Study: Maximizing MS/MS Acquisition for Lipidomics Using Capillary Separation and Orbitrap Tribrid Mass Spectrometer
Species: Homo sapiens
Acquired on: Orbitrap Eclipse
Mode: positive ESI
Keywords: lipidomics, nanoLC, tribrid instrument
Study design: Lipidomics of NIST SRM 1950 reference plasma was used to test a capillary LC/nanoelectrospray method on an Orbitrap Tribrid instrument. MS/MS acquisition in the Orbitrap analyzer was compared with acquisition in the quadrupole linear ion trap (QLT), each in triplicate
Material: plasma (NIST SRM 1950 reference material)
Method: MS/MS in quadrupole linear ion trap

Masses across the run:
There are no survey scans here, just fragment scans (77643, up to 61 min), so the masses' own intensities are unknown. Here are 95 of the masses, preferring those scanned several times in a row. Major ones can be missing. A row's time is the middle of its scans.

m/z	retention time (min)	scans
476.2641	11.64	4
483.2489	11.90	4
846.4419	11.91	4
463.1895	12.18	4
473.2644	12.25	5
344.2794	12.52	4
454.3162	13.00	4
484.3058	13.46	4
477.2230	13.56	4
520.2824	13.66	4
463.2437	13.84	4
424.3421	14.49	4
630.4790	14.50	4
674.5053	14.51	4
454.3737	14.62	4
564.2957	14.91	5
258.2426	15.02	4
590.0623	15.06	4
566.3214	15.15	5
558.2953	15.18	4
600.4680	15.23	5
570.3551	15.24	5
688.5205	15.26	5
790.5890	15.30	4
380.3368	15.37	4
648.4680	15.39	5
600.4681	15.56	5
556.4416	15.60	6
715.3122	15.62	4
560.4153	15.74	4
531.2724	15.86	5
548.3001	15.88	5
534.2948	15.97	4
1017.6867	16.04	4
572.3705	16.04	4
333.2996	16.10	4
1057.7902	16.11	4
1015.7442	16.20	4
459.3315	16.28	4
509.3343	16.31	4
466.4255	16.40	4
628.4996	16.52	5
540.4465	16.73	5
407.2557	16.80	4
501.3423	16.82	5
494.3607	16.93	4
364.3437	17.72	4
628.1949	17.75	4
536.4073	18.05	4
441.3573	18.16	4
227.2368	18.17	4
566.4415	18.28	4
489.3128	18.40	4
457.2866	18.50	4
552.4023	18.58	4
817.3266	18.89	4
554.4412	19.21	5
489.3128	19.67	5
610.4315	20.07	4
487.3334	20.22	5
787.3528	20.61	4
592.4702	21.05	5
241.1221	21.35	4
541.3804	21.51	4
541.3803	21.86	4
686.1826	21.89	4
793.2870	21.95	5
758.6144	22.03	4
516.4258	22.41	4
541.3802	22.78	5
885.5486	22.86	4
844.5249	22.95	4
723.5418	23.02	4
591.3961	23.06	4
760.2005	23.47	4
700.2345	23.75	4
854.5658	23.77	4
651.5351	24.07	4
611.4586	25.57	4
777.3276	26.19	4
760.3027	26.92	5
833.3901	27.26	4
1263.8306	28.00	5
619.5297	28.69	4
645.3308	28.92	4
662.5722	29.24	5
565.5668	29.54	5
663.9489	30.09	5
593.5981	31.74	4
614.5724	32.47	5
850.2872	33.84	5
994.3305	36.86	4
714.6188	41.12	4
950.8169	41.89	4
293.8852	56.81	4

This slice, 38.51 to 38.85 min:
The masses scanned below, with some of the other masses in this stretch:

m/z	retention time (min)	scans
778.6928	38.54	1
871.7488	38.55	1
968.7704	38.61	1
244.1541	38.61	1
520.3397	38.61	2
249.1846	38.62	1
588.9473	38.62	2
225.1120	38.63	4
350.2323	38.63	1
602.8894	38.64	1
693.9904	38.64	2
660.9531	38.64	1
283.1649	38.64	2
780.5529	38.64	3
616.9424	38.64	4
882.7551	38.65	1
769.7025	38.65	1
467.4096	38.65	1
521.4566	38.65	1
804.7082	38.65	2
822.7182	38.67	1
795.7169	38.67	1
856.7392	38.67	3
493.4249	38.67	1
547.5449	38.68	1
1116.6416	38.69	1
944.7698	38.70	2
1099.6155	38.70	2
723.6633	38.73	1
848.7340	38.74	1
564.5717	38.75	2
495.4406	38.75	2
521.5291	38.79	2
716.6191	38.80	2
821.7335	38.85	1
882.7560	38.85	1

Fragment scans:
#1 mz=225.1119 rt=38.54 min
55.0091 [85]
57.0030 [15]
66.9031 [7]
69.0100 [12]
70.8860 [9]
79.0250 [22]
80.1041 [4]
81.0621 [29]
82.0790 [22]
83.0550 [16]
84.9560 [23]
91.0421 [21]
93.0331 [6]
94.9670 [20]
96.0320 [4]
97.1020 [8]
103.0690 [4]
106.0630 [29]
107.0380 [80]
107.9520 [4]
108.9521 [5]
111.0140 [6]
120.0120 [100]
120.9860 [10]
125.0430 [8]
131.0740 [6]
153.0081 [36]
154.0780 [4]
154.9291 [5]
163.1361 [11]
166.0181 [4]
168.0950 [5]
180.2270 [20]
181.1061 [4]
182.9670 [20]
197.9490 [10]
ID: Composition C12H17O4+; not identified further. This scan alone may not settle the call. Some main peaks are unassigned, so the spectrum may be mixed.

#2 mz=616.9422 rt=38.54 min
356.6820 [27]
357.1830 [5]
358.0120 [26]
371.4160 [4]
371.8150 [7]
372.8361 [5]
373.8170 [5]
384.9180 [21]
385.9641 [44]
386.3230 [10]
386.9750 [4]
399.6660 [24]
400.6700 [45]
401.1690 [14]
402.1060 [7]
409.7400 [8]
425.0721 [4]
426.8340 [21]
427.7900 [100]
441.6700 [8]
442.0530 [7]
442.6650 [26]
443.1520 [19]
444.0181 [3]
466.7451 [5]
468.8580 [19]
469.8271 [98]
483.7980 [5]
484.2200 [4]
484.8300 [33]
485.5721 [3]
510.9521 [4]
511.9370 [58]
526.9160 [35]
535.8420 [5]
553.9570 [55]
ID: Likely inorganic or metal-containing ion.

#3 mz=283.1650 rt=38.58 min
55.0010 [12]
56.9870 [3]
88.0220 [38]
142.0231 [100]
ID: Tentative composition C14H23N2O4+. This scan alone may not settle the call. Some main peaks are unassigned, so the spectrum may be mixed.

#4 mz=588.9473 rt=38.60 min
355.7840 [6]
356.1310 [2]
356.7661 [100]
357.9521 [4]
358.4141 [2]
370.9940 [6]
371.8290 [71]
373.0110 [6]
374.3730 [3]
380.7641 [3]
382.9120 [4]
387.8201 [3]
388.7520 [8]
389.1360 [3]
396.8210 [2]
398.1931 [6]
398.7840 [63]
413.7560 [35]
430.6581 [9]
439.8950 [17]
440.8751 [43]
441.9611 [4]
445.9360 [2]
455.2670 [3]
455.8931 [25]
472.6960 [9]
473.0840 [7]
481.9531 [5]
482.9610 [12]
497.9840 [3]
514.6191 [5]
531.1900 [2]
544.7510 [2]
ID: Likely inorganic or metal-containing ion.

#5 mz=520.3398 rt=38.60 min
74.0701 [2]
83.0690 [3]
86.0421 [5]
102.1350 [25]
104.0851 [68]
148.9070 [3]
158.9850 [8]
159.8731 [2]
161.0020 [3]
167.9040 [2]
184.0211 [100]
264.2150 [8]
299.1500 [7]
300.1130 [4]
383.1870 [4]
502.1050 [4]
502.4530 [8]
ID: Composition C26H51NO7P+; not identified further. This scan alone may not settle the call. Some main peaks are unassigned, so the spectrum may be mixed.

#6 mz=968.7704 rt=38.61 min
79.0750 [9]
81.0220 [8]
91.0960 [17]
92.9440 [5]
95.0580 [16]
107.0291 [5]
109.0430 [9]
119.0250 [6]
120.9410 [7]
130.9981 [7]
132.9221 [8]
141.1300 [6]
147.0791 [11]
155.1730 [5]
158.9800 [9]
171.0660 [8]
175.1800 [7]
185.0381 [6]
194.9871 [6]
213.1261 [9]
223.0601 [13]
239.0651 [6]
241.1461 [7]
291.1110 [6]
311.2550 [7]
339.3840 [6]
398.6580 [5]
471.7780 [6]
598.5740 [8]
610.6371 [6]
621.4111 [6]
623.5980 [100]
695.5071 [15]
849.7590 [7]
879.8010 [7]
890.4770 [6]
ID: Tentative composition C63H102NO6+. Class: Glycerolipids.
Peak formulas, by exact mass: m/z 130.9981 C4H3O5+; m/z 147.0791 C10H11O+; m/z 213.1261 C15H17O+; m/z 223.0601 C11H11O5+; m/z 598.5740 C37H76NO4+; m/z 621.4111 C39H57O6+; m/z 623.5980 C43H77NO+•

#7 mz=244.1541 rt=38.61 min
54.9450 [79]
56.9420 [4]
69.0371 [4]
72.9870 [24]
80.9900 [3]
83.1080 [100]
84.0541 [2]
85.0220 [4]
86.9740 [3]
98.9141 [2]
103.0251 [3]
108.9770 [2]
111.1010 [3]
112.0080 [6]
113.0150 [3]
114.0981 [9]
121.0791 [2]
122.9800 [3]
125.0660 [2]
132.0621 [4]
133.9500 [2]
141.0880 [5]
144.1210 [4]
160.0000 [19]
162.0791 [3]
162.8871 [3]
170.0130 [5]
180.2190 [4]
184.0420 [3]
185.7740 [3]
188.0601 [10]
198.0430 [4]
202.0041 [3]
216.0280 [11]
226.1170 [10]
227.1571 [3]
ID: Tentative composition C12H22NO4+. Some main peaks are unassigned, so the spectrum may be mixed.

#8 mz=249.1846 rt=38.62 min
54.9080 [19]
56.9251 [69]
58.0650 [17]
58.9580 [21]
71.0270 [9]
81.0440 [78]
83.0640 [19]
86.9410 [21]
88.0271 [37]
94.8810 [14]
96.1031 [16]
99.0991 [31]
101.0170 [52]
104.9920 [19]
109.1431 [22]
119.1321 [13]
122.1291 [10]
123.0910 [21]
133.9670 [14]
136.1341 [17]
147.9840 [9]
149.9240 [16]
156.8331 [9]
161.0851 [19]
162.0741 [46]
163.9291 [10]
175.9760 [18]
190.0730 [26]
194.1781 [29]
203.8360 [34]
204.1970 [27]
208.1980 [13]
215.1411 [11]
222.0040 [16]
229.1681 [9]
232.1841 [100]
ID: Tentative composition C16H25O2+. Possibly formed in the source. Some main peaks are unassigned, so the spectrum may be mixed.

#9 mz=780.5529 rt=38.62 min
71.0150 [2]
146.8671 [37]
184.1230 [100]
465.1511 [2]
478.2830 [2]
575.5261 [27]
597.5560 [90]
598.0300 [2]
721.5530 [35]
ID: Tentative composition C44H79NO8P+.

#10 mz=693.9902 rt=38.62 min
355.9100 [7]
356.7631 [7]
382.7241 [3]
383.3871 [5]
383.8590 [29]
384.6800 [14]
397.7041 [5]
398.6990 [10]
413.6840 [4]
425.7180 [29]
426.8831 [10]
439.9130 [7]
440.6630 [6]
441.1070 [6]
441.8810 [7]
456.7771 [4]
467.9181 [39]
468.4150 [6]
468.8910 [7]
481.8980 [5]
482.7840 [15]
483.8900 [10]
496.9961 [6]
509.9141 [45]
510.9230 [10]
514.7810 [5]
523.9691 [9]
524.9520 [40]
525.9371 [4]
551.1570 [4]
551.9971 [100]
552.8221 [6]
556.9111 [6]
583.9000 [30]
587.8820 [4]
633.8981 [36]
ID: Likely inorganic or metal-containing ion.

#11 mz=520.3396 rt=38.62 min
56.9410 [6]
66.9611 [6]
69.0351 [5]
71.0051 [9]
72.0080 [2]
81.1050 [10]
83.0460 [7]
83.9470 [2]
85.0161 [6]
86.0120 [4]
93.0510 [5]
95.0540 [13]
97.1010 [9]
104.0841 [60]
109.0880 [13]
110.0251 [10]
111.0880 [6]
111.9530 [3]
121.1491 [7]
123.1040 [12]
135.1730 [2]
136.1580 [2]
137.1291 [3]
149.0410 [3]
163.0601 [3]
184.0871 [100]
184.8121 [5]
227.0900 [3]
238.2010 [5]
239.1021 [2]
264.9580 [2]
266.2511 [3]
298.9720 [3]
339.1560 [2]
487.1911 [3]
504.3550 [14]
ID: Tentative composition C26H51NO7P+.
Peak formulas, by exact mass: m/z 97.1010 C7H13+; m/z 184.0871 C13H12O+•

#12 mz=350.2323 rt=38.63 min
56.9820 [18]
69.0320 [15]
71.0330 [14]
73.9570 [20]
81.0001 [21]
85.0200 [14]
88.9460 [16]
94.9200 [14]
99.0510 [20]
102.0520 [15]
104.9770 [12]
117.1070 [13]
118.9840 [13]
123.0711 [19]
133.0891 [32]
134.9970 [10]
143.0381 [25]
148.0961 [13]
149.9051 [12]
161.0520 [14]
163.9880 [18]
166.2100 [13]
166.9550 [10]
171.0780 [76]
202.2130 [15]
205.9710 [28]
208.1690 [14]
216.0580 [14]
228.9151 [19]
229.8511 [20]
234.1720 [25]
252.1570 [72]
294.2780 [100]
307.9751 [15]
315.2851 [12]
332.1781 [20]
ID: Tentative composition C20H32NO4+. Some main peaks are unassigned, so the spectrum may be mixed.

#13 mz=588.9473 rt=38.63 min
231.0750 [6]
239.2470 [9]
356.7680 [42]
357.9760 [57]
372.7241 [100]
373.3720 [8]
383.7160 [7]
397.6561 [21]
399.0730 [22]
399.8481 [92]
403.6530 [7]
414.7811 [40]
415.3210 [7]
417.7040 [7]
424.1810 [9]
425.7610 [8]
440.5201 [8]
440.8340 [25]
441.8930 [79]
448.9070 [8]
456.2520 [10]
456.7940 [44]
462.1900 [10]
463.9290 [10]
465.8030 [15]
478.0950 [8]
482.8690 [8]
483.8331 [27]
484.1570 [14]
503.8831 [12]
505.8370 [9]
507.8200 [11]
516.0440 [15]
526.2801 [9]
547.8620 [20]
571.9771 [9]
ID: Likely inorganic or metal-containing ion.

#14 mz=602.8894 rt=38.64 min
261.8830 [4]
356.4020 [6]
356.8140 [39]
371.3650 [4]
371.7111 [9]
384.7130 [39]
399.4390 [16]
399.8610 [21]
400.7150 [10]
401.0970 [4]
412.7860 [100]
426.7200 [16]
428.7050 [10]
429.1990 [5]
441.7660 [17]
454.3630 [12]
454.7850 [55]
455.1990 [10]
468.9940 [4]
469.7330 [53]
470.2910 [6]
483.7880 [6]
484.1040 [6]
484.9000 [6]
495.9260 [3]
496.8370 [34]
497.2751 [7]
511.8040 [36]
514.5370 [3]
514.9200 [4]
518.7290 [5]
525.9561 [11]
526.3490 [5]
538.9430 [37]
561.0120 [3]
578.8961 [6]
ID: Likely inorganic or metal-containing ion.

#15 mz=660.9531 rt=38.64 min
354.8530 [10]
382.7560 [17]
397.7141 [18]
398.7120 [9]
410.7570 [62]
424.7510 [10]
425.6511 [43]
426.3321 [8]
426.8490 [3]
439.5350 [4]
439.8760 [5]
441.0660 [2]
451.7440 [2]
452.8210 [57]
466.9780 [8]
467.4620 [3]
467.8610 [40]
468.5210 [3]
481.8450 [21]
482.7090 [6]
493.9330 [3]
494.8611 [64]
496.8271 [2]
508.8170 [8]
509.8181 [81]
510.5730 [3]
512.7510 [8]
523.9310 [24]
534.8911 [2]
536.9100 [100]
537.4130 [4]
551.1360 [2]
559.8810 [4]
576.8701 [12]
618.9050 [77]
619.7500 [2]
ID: Likely inorganic or metal-containing ion.

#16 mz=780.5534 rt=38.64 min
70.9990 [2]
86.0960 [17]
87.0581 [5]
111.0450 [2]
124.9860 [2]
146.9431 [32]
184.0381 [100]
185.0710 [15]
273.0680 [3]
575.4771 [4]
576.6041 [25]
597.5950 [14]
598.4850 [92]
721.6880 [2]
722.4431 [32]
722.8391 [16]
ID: Tentative composition C44H79NO8P+.
Peak formulas, by exact mass: m/z 86.0960 C5H12N+; m/z 184.0381 C11H6NO2+; m/z 597.5950 C42H77O+ (C2H2NO7P lost)

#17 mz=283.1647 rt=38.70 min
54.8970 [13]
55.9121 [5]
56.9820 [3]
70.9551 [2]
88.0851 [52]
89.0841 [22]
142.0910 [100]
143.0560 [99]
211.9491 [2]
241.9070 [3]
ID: Tentative composition C14H23N2O4+. This scan alone may not settle the call. Some main peaks are unassigned, so the spectrum may be mixed.

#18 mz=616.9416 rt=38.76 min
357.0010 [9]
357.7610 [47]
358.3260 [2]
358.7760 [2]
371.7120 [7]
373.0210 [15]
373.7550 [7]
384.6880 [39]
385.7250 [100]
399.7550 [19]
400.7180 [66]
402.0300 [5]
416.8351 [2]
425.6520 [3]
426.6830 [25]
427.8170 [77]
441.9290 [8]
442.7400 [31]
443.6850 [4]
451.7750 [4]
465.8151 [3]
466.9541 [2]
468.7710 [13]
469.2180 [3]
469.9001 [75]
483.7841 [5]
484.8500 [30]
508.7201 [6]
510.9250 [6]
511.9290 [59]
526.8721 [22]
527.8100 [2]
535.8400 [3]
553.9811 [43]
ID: Likely inorganic or metal-containing ion.

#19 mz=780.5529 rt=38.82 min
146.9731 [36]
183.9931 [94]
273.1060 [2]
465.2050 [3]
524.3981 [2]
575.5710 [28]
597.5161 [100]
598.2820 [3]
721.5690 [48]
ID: Tentative composition C42H80NNaO8P+. This scan alone may not settle the call.

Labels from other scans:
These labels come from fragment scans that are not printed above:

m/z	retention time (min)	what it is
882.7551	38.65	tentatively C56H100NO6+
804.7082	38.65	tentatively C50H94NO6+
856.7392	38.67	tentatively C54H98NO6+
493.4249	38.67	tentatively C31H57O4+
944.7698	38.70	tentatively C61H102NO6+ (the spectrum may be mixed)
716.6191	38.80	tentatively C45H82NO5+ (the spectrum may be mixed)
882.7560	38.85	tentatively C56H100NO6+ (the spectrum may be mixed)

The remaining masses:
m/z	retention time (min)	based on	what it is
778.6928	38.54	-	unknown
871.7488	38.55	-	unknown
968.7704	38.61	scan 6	tentatively C63H102NO6+
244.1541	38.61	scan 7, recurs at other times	tentatively C12H22NO4+ (the spectrum may be mixed) (perhaps background, or a peak's tail)
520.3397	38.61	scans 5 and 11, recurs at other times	probably C26H51NO7P+ (the spectrum may be mixed) (perhaps background, or a peak's tail)
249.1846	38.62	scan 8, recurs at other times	tentatively C16H25O2+ (the spectrum may be mixed) (perhaps background, or a peak's tail)
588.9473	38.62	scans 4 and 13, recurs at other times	probably an inorganic or metal-containing ion (perhaps background, or a peak's tail)
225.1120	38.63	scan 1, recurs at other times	probably C12H17O4+ (the spectrum may be mixed) (perhaps background, or a peak's tail)
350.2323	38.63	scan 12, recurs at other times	tentatively C20H32NO4+ (the spectrum may be mixed) (perhaps background, or a peak's tail)
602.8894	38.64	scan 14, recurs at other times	probably an inorganic or metal-containing ion (perhaps background, or a peak's tail)
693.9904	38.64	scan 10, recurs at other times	probably an inorganic or metal-containing ion (perhaps background, or a peak's tail)
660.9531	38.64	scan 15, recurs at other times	probably an inorganic or metal-containing ion (perhaps background, or a peak's tail)
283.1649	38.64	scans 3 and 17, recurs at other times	tentatively C14H23N2O4+ (the spectrum may be mixed) (perhaps background, or a peak's tail)
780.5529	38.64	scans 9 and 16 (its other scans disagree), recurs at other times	tentatively C44H79NO8P+ (perhaps background, or a peak's tail)
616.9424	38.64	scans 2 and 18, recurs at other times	probably an inorganic or metal-containing ion (perhaps background, or a peak's tail)
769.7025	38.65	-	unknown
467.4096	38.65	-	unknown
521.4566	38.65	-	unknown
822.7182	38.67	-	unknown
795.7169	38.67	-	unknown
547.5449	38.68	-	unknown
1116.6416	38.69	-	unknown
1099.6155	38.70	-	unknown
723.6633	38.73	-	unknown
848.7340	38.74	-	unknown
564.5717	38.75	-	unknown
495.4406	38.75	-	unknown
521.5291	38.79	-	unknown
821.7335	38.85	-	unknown